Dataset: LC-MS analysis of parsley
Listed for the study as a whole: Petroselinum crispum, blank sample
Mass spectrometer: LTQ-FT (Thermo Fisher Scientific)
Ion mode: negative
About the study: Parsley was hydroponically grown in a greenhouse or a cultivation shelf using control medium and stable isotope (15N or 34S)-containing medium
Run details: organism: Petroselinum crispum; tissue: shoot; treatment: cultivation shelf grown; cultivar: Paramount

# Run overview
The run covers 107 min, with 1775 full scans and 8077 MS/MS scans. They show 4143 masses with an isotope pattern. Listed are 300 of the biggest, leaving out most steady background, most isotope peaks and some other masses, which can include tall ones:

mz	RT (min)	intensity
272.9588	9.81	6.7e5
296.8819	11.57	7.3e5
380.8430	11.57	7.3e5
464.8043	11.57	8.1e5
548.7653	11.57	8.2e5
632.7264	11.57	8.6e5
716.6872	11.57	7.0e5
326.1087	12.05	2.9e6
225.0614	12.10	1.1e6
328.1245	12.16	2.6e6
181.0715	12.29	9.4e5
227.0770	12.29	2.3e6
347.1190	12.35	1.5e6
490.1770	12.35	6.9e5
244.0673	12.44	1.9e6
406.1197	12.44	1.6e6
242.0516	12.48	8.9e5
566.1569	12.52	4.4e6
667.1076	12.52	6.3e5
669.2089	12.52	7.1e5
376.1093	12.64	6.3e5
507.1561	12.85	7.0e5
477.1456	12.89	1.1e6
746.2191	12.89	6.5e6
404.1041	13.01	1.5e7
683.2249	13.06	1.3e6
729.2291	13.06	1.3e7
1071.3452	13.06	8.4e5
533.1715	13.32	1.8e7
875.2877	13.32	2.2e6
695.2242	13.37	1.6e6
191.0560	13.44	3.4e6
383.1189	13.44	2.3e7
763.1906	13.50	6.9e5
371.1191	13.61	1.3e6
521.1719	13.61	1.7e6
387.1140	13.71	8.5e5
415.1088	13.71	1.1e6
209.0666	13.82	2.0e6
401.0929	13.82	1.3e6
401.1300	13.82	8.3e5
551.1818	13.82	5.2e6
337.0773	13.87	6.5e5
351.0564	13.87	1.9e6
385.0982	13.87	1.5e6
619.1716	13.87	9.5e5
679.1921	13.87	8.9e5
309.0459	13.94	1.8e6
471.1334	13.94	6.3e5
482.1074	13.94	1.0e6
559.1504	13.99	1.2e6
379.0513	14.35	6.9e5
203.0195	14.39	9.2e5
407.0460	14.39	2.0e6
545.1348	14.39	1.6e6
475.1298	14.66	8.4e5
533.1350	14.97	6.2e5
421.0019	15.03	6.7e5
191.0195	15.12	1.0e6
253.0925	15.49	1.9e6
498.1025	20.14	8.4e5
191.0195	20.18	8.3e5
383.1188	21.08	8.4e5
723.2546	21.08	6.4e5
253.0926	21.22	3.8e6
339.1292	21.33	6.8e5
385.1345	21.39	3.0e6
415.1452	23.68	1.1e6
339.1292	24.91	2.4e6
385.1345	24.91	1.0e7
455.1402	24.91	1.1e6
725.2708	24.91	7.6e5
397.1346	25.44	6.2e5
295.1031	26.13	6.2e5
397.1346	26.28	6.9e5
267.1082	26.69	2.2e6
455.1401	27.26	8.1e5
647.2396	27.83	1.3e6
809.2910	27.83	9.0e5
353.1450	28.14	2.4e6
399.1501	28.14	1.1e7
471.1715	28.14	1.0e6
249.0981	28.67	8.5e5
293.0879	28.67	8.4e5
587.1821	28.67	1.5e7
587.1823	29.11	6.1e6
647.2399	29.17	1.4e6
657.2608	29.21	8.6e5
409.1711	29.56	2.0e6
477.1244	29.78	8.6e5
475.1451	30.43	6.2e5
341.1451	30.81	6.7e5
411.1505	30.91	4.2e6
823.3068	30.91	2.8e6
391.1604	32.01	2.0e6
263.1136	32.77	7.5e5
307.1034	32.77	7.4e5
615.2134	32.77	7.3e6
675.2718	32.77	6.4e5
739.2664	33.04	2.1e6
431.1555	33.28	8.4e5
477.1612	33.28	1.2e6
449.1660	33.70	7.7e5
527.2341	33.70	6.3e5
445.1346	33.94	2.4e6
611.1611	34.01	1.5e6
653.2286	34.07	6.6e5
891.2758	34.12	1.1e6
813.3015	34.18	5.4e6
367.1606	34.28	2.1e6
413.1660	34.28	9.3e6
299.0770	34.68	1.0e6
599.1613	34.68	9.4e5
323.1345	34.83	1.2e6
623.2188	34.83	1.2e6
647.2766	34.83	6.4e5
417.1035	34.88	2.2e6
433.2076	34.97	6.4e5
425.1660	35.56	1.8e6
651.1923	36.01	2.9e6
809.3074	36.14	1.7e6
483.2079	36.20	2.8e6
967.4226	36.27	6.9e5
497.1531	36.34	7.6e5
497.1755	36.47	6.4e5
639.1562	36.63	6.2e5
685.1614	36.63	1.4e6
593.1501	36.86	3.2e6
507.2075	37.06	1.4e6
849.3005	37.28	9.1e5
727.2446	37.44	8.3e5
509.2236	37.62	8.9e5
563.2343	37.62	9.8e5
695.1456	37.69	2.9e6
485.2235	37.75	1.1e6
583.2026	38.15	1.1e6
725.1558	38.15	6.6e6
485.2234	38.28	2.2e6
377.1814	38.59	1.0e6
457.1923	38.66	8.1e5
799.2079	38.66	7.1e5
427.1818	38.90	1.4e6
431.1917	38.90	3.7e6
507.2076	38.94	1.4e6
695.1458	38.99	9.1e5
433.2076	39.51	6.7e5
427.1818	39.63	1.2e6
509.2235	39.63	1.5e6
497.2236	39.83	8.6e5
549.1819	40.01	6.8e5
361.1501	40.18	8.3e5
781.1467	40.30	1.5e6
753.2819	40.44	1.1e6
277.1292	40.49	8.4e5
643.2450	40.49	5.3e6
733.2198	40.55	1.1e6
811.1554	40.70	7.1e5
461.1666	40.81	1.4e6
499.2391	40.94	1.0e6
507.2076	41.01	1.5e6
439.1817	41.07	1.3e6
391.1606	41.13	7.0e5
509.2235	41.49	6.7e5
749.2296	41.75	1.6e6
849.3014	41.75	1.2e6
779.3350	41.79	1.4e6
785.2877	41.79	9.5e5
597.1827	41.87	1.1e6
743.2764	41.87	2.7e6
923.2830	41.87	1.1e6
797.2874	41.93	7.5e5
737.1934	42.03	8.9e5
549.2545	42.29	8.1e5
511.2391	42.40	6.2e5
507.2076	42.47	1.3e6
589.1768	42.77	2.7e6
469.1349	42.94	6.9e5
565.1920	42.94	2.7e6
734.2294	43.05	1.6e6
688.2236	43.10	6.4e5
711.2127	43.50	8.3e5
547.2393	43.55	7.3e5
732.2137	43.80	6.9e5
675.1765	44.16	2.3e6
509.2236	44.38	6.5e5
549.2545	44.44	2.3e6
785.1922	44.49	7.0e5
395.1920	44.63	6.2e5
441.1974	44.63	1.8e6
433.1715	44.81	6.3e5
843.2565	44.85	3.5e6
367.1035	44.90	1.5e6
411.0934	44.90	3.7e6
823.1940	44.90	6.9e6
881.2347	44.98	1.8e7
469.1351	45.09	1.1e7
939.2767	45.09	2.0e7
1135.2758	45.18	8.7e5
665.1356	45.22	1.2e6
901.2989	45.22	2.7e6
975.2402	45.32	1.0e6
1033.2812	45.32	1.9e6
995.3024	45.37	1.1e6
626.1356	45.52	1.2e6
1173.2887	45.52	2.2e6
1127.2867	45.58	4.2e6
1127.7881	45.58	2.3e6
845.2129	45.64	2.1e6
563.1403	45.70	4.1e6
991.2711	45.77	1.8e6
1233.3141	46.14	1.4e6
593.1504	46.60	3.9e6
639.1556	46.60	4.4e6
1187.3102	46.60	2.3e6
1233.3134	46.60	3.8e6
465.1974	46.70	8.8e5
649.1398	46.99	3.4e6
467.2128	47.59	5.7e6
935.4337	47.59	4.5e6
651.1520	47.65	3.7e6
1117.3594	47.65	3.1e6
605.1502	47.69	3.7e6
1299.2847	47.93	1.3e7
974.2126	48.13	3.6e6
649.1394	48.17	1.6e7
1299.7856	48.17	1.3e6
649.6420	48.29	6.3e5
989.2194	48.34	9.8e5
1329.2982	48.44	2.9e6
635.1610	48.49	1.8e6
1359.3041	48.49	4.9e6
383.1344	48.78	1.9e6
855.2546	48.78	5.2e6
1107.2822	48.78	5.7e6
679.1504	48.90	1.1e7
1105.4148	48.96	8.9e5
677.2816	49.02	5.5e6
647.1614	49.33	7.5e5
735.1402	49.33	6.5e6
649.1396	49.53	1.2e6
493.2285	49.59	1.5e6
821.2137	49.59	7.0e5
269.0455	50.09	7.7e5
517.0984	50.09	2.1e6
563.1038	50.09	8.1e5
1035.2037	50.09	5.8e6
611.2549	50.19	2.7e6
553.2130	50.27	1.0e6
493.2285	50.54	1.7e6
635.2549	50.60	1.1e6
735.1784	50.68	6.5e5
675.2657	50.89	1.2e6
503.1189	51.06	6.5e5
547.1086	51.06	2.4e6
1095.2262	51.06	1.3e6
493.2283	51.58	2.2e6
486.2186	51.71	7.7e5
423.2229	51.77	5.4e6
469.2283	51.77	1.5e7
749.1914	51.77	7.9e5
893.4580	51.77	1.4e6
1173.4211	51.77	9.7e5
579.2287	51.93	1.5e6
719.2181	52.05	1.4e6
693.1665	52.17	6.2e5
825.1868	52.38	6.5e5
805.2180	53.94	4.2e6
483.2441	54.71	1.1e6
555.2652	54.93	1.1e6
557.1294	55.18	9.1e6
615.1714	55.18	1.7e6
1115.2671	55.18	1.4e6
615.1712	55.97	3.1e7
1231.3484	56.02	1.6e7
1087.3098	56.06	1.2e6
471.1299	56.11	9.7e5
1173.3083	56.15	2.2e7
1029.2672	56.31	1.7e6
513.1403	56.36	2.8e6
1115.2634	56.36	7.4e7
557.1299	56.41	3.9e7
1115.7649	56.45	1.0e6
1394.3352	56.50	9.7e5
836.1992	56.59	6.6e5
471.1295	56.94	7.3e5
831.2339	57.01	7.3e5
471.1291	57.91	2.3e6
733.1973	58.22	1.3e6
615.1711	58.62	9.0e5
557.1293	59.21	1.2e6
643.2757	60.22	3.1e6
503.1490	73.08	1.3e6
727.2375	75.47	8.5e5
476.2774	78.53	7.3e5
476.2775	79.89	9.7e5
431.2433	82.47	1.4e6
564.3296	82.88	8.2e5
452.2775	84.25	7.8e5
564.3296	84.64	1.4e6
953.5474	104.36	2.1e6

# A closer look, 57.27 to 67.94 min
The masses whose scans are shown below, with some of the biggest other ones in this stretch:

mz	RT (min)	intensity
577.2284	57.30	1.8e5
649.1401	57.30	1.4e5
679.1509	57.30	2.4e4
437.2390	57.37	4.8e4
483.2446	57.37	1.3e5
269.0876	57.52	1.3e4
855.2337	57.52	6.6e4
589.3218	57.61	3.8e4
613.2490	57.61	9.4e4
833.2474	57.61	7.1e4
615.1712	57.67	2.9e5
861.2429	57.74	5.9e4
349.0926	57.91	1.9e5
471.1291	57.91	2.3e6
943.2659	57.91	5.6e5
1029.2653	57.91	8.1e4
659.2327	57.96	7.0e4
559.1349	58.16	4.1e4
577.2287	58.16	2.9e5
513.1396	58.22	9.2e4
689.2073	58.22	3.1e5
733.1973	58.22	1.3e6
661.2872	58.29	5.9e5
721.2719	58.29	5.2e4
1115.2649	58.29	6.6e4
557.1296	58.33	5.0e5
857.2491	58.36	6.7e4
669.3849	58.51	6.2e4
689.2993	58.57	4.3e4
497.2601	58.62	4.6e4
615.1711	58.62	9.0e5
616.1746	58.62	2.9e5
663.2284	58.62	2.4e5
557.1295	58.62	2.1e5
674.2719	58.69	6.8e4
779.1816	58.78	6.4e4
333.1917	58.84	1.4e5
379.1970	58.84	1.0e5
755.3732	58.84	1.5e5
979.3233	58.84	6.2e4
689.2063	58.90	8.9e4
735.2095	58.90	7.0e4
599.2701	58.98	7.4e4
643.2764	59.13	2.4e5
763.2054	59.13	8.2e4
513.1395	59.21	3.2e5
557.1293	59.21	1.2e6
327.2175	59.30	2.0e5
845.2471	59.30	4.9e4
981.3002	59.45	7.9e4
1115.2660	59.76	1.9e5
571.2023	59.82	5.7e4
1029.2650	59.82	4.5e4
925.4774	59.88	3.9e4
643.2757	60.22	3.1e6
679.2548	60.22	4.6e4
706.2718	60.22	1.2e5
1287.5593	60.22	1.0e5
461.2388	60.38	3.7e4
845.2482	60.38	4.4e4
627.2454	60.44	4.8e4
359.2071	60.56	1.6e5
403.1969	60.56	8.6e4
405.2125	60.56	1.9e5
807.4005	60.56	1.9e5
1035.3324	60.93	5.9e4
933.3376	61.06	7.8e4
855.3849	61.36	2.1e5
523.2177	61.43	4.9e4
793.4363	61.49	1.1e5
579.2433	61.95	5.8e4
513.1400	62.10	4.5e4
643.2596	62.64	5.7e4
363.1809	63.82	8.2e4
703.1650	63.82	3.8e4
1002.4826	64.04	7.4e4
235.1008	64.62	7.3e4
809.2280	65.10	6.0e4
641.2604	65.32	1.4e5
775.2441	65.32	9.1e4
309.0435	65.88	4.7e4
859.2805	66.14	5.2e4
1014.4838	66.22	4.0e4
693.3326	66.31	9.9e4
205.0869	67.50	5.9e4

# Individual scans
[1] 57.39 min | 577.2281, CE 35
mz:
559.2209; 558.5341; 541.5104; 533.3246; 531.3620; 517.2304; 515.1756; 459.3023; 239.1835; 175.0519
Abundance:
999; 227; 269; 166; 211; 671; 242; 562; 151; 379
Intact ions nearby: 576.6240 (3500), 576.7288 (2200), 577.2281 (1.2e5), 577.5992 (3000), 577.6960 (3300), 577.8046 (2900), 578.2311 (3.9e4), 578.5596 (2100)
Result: Best ion formula, uncertain: C29H37O12-. Much of the strong signal is not assigned to this ion.

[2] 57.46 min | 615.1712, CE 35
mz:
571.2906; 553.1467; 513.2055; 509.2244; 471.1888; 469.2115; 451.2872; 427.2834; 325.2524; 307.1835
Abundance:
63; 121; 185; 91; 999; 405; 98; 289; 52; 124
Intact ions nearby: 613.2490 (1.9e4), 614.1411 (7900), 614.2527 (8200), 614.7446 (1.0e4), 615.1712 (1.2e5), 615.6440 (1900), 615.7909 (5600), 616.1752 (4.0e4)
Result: Composition C30H31O14-; not identified further. This scan alone may not settle the call. Much of the strong signal is not assigned to this ion.

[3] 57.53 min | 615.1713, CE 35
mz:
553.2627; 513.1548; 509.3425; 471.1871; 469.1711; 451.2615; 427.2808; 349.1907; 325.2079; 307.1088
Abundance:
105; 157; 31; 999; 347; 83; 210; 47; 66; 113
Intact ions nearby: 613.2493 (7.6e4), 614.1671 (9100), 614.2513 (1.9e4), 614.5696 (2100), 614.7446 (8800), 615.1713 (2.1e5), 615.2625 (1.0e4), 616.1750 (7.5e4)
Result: Composition C30H31O14-; not identified further. This scan alone may not settle the call. Much of the strong signal is not assigned to this ion.

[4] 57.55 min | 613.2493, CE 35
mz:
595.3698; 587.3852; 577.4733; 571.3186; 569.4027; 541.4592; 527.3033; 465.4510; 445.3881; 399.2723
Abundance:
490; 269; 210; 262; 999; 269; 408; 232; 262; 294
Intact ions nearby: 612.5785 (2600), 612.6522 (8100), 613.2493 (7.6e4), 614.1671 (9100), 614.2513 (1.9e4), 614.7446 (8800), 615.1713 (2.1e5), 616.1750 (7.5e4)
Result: Best ion formula, uncertain: C29H41O14-. Much of the strong signal is not assigned to this ion.

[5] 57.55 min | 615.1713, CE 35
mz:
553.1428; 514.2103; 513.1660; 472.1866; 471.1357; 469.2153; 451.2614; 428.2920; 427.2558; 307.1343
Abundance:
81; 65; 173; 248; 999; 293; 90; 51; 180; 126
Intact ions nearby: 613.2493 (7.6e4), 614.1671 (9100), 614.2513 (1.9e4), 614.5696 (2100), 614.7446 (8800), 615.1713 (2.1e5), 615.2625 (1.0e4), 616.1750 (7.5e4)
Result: Composition C30H31O14-; not identified further. This scan alone may not settle the call. Much of the strong signal is not assigned to this ion.

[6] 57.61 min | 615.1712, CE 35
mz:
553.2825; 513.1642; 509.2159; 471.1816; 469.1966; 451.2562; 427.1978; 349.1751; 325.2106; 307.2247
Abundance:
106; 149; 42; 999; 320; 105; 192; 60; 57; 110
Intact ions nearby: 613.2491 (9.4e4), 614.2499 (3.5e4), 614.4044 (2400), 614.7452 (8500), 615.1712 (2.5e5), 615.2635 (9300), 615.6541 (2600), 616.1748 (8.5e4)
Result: Ion C30H31O14-, likely [M-H]- of C30H32O14; structure open. This scan alone may not settle the call. (p = 0.88).
Possible structures for C30H32O14 [M-H]- (probability):
- 0.10 CC(O)(CC(=O)O)CC(=O)OCC1OC(OC(=O)C=Cc2ccc(O)cc2)C(OC(=O)C=Cc2ccc(O)cc2)C(O)C1O (in silico)
- 0.90 not listed

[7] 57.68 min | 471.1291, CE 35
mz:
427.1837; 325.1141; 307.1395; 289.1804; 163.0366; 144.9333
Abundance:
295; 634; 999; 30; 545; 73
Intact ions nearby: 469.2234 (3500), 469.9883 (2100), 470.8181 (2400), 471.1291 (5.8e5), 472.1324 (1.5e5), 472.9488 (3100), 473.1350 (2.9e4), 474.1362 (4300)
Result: Composition C24H23O10-; not identified further. This scan alone may not settle the call. Much of the strong signal is not assigned to this ion.

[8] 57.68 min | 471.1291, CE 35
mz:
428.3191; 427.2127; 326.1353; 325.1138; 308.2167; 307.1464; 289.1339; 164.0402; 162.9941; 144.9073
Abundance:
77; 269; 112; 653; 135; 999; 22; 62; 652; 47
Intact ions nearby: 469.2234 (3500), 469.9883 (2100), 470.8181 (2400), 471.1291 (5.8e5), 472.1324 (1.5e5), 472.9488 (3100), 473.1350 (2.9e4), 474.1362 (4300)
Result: Composition C24H23O10-; not identified further. This scan alone may not settle the call. Much of the strong signal is not assigned to this ion.

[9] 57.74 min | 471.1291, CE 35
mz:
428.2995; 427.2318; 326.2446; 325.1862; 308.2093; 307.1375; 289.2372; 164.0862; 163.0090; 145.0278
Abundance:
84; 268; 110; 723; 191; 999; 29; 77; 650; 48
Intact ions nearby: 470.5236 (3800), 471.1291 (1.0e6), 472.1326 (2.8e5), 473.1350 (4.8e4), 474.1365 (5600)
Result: Composition C24H23O10-; not identified further. This scan alone may not settle the call. Much of the strong signal is not assigned to this ion.

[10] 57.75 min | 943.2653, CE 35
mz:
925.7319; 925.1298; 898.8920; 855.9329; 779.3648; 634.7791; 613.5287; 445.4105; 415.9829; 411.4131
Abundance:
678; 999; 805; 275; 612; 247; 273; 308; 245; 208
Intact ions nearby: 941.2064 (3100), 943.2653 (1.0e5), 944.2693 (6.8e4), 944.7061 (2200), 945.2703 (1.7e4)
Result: Best ion formula, uncertain: C48H47O20-. Much of the strong signal is not assigned to this ion.

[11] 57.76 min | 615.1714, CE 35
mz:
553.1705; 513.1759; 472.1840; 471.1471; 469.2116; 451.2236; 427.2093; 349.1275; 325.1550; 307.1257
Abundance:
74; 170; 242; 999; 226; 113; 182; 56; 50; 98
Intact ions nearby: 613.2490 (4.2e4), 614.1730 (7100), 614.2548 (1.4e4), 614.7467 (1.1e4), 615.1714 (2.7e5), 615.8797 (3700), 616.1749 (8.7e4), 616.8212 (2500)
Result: Ion C30H31O14-, likely [M-H]- of C30H32O14; structure open. This scan alone may not settle the call. (p = 0.88).
Possible structures for C30H32O14 [M-H]- (probability):
- 0.10 CC(O)(CC(=O)O)CC(=O)OCC1OC(OC(=O)C=Cc2ccc(O)cc2)C(OC(=O)C=Cc2ccc(O)cc2)C(O)C1O (in silico)
- 0.90 not listed
Assigned peaks:
- 553.1705 = C29H29O11- loss of CH2O3
- 513.1759 = C27H29O10-
- 471.1471 = C28H23O7-

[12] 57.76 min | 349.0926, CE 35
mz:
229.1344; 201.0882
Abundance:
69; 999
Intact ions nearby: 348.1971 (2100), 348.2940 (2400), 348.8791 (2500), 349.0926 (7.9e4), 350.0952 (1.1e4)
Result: Best ion formula, uncertain: C17H17O8-. Much of the strong signal is not assigned to this ion.

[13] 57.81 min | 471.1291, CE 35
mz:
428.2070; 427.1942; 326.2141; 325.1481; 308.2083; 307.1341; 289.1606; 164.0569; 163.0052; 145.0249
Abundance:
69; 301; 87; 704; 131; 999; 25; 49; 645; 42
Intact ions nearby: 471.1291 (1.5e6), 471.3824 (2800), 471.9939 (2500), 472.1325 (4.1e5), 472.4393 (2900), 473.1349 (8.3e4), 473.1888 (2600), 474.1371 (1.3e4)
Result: Composition C24H23O10-; not identified further. This scan alone may not settle the call.

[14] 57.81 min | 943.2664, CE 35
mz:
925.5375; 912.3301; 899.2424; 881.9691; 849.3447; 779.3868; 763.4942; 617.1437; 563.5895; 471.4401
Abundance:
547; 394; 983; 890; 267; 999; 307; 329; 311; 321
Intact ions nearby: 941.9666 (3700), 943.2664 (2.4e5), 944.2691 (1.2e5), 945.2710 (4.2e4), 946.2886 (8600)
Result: Best ion formula, uncertain: C48H47O20-. Much of the strong signal is not assigned to this ion.

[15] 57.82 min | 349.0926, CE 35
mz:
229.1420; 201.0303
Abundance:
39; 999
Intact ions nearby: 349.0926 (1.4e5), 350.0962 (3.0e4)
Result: Best ion formula, uncertain: C17H17O8-. This scan alone may not settle the call. Much of the strong signal is not assigned to this ion.

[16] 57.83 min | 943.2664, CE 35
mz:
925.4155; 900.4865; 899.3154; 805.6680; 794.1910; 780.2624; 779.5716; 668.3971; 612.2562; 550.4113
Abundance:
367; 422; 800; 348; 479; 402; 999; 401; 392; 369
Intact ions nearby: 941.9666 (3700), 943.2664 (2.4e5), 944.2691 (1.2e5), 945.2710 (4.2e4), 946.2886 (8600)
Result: Best ion formula, uncertain: C48H47O20-. Much of the strong signal is not assigned to this ion.

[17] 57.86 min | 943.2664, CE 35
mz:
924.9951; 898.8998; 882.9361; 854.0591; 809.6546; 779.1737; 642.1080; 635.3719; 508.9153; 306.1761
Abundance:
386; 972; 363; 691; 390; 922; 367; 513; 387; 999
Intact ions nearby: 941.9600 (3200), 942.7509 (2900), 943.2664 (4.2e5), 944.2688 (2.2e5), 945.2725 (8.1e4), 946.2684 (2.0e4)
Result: Composition C48H47O20-; not identified further. Another ion of the same compound would help confirm this. Much of the strong signal is not assigned to this ion.

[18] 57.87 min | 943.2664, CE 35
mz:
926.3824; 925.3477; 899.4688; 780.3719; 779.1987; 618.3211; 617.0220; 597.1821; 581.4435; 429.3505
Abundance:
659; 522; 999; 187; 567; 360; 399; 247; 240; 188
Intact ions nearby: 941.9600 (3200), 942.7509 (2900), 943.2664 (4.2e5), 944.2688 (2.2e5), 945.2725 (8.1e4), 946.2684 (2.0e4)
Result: Best ion formula, uncertain: C48H47O20-. Much of the strong signal is not assigned to this ion.

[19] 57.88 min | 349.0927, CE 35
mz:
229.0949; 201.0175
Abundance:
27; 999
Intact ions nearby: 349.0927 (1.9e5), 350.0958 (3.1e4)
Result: Best ion formula, uncertain: C17H17O8-. This scan alone may not settle the call.

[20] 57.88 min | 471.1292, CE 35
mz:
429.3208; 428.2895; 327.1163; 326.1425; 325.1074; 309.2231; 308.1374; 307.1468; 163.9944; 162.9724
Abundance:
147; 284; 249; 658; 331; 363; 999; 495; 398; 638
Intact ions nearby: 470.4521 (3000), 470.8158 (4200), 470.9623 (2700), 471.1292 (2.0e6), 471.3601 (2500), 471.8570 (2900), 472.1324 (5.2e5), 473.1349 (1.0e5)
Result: Composition C24H23O10-; not identified further. This scan alone may not settle the call. Much of the strong signal is not assigned to this ion.

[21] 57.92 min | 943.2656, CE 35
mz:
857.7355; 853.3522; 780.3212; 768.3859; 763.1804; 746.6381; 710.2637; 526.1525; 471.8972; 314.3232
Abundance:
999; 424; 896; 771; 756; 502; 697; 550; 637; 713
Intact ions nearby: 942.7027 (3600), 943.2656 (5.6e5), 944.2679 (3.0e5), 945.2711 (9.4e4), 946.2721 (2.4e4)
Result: Composition C48H47O20-; not identified further. Another ion of the same compound would help confirm this. Much of the strong signal is not assigned to this ion.

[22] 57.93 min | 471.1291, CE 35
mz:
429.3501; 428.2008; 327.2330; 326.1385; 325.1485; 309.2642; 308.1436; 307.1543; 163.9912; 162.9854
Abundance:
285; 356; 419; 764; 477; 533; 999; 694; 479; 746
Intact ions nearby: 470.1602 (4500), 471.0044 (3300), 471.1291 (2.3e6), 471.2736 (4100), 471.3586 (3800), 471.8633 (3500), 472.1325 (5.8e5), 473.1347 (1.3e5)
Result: Composition C24H23O10-; not identified further. This scan alone may not settle the call. Much of the strong signal is not assigned to this ion.

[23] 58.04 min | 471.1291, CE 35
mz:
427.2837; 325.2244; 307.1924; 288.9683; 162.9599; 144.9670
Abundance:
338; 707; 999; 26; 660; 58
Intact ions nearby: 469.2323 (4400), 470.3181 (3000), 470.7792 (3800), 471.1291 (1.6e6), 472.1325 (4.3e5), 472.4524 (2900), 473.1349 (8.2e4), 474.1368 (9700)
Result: Composition C24H23O10-; not identified further. This scan alone may not settle the call. Much of the strong signal is not assigned to this ion.

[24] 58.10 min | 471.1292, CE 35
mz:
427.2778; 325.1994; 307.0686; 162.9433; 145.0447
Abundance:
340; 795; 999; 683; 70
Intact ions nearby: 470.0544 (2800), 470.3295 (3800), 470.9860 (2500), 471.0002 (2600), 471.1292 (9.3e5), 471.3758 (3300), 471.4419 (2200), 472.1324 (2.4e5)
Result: Formula candidates: C16H29N2O10P2- 0.20.

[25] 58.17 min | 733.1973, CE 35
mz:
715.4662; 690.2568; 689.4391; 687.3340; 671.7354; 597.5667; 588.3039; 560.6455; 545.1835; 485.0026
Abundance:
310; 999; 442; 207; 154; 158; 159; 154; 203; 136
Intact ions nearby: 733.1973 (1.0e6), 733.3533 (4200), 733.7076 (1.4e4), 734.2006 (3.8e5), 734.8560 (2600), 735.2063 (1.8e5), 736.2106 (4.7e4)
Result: Best ion formula, uncertain: C34H37O18-. Much of the strong signal is not assigned to this ion.

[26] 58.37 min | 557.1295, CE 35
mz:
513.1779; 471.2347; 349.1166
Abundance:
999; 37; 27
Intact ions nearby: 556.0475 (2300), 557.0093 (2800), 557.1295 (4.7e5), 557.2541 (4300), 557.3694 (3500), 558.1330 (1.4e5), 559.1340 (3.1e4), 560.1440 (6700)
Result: Best ion formula, uncertain: C27H25O13-. This scan alone may not settle the call. Much of the strong signal is not assigned to this ion.

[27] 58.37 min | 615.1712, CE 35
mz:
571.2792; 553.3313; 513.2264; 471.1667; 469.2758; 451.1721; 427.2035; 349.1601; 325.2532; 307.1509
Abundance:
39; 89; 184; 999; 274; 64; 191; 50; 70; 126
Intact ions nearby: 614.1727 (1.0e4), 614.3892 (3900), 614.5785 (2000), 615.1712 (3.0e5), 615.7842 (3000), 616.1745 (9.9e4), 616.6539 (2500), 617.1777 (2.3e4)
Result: Ion C30H31O14-, likely [M-H]- of C30H32O14; structure open. This scan alone may not settle the call. (p = 0.88).
Possible structures for C30H32O14 [M-H]- (probability):
- 0.10 CC(O)(CC(=O)O)CC(=O)OCC1OC(OC(=O)C=Cc2ccc(O)cc2)C(OC(=O)C=Cc2ccc(O)cc2)C(O)C1O (in silico)
- 0.90 not listed
Assigned peaks:
- 471.1667 = C25H27O9-
- 349.1601 = C26H21O-

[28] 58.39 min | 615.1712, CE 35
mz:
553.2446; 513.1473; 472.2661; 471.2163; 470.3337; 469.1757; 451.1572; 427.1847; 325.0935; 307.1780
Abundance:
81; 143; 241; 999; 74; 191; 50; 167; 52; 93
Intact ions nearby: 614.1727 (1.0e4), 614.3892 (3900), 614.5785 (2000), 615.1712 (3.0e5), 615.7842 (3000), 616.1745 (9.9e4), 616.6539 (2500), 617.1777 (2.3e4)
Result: Composition C30H31O14-; not identified further. This scan alone may not settle the call. Much of the strong signal is not assigned to this ion.

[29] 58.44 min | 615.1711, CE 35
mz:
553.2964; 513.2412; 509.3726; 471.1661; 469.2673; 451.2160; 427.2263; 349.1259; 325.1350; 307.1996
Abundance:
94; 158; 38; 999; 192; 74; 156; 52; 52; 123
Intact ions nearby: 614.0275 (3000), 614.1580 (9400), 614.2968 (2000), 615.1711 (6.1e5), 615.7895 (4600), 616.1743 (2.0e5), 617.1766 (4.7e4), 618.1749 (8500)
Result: Ion C30H31O14-, likely [M-H]- of C30H32O14; structure open. This scan alone may not settle the call. (p = 0.88).
Possible structures for C30H32O14 [M-H]- (probability):
- 0.10 CC(O)(CC(=O)O)CC(=O)OCC1OC(OC(=O)C=Cc2ccc(O)cc2)C(OC(=O)C=Cc2ccc(O)cc2)C(O)C1O (in silico)
- 0.90 not listed
Assigned peaks:
- 471.1661 = C25H27O9-

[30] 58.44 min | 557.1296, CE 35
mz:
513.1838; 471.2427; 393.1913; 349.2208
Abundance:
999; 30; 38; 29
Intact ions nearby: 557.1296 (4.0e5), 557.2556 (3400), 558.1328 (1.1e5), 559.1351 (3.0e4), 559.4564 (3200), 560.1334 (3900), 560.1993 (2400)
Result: Best ion formula, uncertain: C27H25O13-. This scan alone may not settle the call. Much of the strong signal is not assigned to this ion.

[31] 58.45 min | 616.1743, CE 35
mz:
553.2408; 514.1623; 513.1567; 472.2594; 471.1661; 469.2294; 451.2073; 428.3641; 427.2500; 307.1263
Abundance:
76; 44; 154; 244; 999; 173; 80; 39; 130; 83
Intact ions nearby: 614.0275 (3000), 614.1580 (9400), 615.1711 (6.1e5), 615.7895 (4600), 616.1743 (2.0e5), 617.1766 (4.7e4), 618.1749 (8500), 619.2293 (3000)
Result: Ion C30H31O14-, likely [M-H]- of C30H32O14; structure open. What was isolated is the M+1 isotope of that ion. (p = 0.85)

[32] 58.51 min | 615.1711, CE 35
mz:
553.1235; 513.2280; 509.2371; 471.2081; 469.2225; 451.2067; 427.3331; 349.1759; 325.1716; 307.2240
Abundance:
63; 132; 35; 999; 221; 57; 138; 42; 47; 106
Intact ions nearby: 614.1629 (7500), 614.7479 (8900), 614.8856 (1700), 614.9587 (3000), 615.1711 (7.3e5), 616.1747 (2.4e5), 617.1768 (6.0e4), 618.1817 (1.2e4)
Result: Composition C30H31O14-; not identified further. This scan alone may not settle the call. Much of the strong signal is not assigned to this ion.

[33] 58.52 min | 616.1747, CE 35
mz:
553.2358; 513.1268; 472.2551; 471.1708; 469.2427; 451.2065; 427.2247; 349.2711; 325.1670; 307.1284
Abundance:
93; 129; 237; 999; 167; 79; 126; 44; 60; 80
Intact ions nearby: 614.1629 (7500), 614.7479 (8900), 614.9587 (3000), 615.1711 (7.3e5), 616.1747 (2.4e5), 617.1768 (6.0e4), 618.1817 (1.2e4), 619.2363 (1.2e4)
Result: Composition C30H31O14-; not identified further. What was isolated is the M+1 isotope of that ion.

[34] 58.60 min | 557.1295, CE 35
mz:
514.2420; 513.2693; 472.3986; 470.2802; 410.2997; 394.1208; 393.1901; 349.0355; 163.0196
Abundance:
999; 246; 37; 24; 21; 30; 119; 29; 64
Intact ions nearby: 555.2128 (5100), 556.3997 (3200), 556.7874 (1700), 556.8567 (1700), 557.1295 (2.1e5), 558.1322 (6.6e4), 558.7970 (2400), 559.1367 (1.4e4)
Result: Best ion formula, uncertain: C27H25O13-. This scan alone may not settle the call. Much of the strong signal is not assigned to this ion.

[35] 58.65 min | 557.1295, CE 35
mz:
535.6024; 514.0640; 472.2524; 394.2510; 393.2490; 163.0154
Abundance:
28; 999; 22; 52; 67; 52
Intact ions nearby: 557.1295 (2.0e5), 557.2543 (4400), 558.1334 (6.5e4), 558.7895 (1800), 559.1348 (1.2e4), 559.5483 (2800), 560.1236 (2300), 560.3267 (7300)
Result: Best ion formula, uncertain: C27H25O13-. This scan alone may not settle the call. Much of the strong signal is not assigned to this ion.

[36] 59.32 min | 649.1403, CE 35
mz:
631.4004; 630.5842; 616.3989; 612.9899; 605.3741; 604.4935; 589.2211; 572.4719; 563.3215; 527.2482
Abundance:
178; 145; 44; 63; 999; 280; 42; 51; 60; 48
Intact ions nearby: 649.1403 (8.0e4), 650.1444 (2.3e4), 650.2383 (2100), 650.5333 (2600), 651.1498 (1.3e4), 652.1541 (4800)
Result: Best ion formula, uncertain: C29H29O17-. This scan alone may not settle the call. Much of the strong signal is not assigned to this ion.

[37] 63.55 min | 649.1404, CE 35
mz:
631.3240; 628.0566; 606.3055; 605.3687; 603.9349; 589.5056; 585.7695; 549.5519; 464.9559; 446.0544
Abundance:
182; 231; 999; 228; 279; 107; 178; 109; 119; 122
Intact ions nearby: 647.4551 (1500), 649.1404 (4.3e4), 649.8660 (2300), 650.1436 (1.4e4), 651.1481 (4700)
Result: Best ion formula, uncertain: C29H29O17-. Much of the strong signal is not assigned to this ion.

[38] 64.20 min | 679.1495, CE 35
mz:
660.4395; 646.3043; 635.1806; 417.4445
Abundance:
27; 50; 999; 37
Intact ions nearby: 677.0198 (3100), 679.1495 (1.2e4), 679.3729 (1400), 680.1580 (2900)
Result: Formula candidates: C41H25F2N2O4S- 0.21; C44H24FN2O3S- 0.15.

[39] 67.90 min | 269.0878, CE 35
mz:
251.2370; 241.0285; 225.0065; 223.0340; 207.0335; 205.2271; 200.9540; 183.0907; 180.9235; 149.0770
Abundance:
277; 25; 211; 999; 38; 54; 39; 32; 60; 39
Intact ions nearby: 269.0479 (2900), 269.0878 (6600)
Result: Best ion formula, uncertain: C9H17O9-. Another ion of the same compound would help confirm this. Much of the strong signal is not assigned to this ion.

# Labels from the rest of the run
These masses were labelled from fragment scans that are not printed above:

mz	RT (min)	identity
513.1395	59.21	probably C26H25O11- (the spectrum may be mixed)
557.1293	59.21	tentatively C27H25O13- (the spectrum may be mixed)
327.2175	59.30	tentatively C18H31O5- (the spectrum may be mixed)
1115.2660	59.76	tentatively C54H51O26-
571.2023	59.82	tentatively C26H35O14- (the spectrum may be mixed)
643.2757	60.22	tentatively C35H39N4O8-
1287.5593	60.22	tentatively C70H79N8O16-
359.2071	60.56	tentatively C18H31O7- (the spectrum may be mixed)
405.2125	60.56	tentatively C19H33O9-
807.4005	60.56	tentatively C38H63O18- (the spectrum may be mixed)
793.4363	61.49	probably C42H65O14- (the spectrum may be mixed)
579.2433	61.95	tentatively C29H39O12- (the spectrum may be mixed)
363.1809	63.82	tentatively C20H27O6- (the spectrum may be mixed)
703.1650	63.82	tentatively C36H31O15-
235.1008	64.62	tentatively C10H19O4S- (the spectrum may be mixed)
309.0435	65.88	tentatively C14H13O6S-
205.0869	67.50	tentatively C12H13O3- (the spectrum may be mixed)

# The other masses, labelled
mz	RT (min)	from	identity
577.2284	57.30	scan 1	tentatively C29H37O12- (the spectrum may be mixed)
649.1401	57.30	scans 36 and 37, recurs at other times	tentatively C29H29O17- (the spectrum may be mixed) (perhaps background, or a peak's tail)
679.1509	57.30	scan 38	unassigned
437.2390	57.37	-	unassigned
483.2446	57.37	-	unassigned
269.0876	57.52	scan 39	tentatively C9H17O9- (the spectrum may be mixed)
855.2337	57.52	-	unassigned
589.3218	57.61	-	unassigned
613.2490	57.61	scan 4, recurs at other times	tentatively C29H41O14- (the spectrum may be mixed) (perhaps background, or a peak's tail)
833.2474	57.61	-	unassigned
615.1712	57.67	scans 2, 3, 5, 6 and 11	probably C30H32O14 [M-H]-
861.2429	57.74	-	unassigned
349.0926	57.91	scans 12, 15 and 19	tentatively C17H17O8- (the spectrum may be mixed)
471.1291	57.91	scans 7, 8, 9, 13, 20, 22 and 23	probably C24H23O10- (the spectrum may be mixed)
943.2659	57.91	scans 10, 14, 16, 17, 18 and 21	tentatively C48H47O20- (the spectrum may be mixed)
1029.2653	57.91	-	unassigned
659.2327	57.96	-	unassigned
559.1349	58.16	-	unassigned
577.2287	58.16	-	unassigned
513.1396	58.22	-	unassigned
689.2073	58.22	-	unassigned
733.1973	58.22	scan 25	tentatively C34H37O18- (the spectrum may be mixed)
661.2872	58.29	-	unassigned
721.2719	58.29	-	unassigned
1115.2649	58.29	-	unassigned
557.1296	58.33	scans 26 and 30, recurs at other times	tentatively C27H25O13- (the spectrum may be mixed) (perhaps background, or a peak's tail)
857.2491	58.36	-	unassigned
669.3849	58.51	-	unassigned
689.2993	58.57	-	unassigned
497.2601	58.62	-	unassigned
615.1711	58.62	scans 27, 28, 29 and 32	probably C30H32O14 [M-H]-
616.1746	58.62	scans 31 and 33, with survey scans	probably an isotope peak of 615.1711
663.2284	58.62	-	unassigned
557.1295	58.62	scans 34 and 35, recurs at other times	tentatively C27H25O13- (the spectrum may be mixed) (perhaps background, or a peak's tail)
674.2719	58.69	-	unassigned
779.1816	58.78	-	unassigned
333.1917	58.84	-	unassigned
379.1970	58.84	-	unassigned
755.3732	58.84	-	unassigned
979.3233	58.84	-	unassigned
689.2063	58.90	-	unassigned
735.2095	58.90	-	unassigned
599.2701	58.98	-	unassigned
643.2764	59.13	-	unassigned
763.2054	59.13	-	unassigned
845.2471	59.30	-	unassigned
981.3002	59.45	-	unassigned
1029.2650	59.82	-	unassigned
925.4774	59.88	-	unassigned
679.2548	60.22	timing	probably [M+Cl]- of the molecule that gives 643.2757 (tentatively C35H40N4O8)
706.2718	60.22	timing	probably [M+NO3]- of the molecule that gives 643.2757 (tentatively C35H40N4O8)
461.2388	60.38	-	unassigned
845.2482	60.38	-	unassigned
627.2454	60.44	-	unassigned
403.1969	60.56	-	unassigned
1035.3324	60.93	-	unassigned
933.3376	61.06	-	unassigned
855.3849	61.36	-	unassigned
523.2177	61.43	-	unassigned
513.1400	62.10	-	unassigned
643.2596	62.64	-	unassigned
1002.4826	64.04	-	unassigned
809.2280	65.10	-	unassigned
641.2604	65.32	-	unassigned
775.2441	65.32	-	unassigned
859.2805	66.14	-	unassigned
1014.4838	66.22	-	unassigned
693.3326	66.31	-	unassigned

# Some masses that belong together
- At 60.22 min, 3 masses probably come from one molecule, C35H40N4O8: 643.2757 [M-H]-, 679.2548 [M+Cl]- and 706.2718 [M+NO3]-.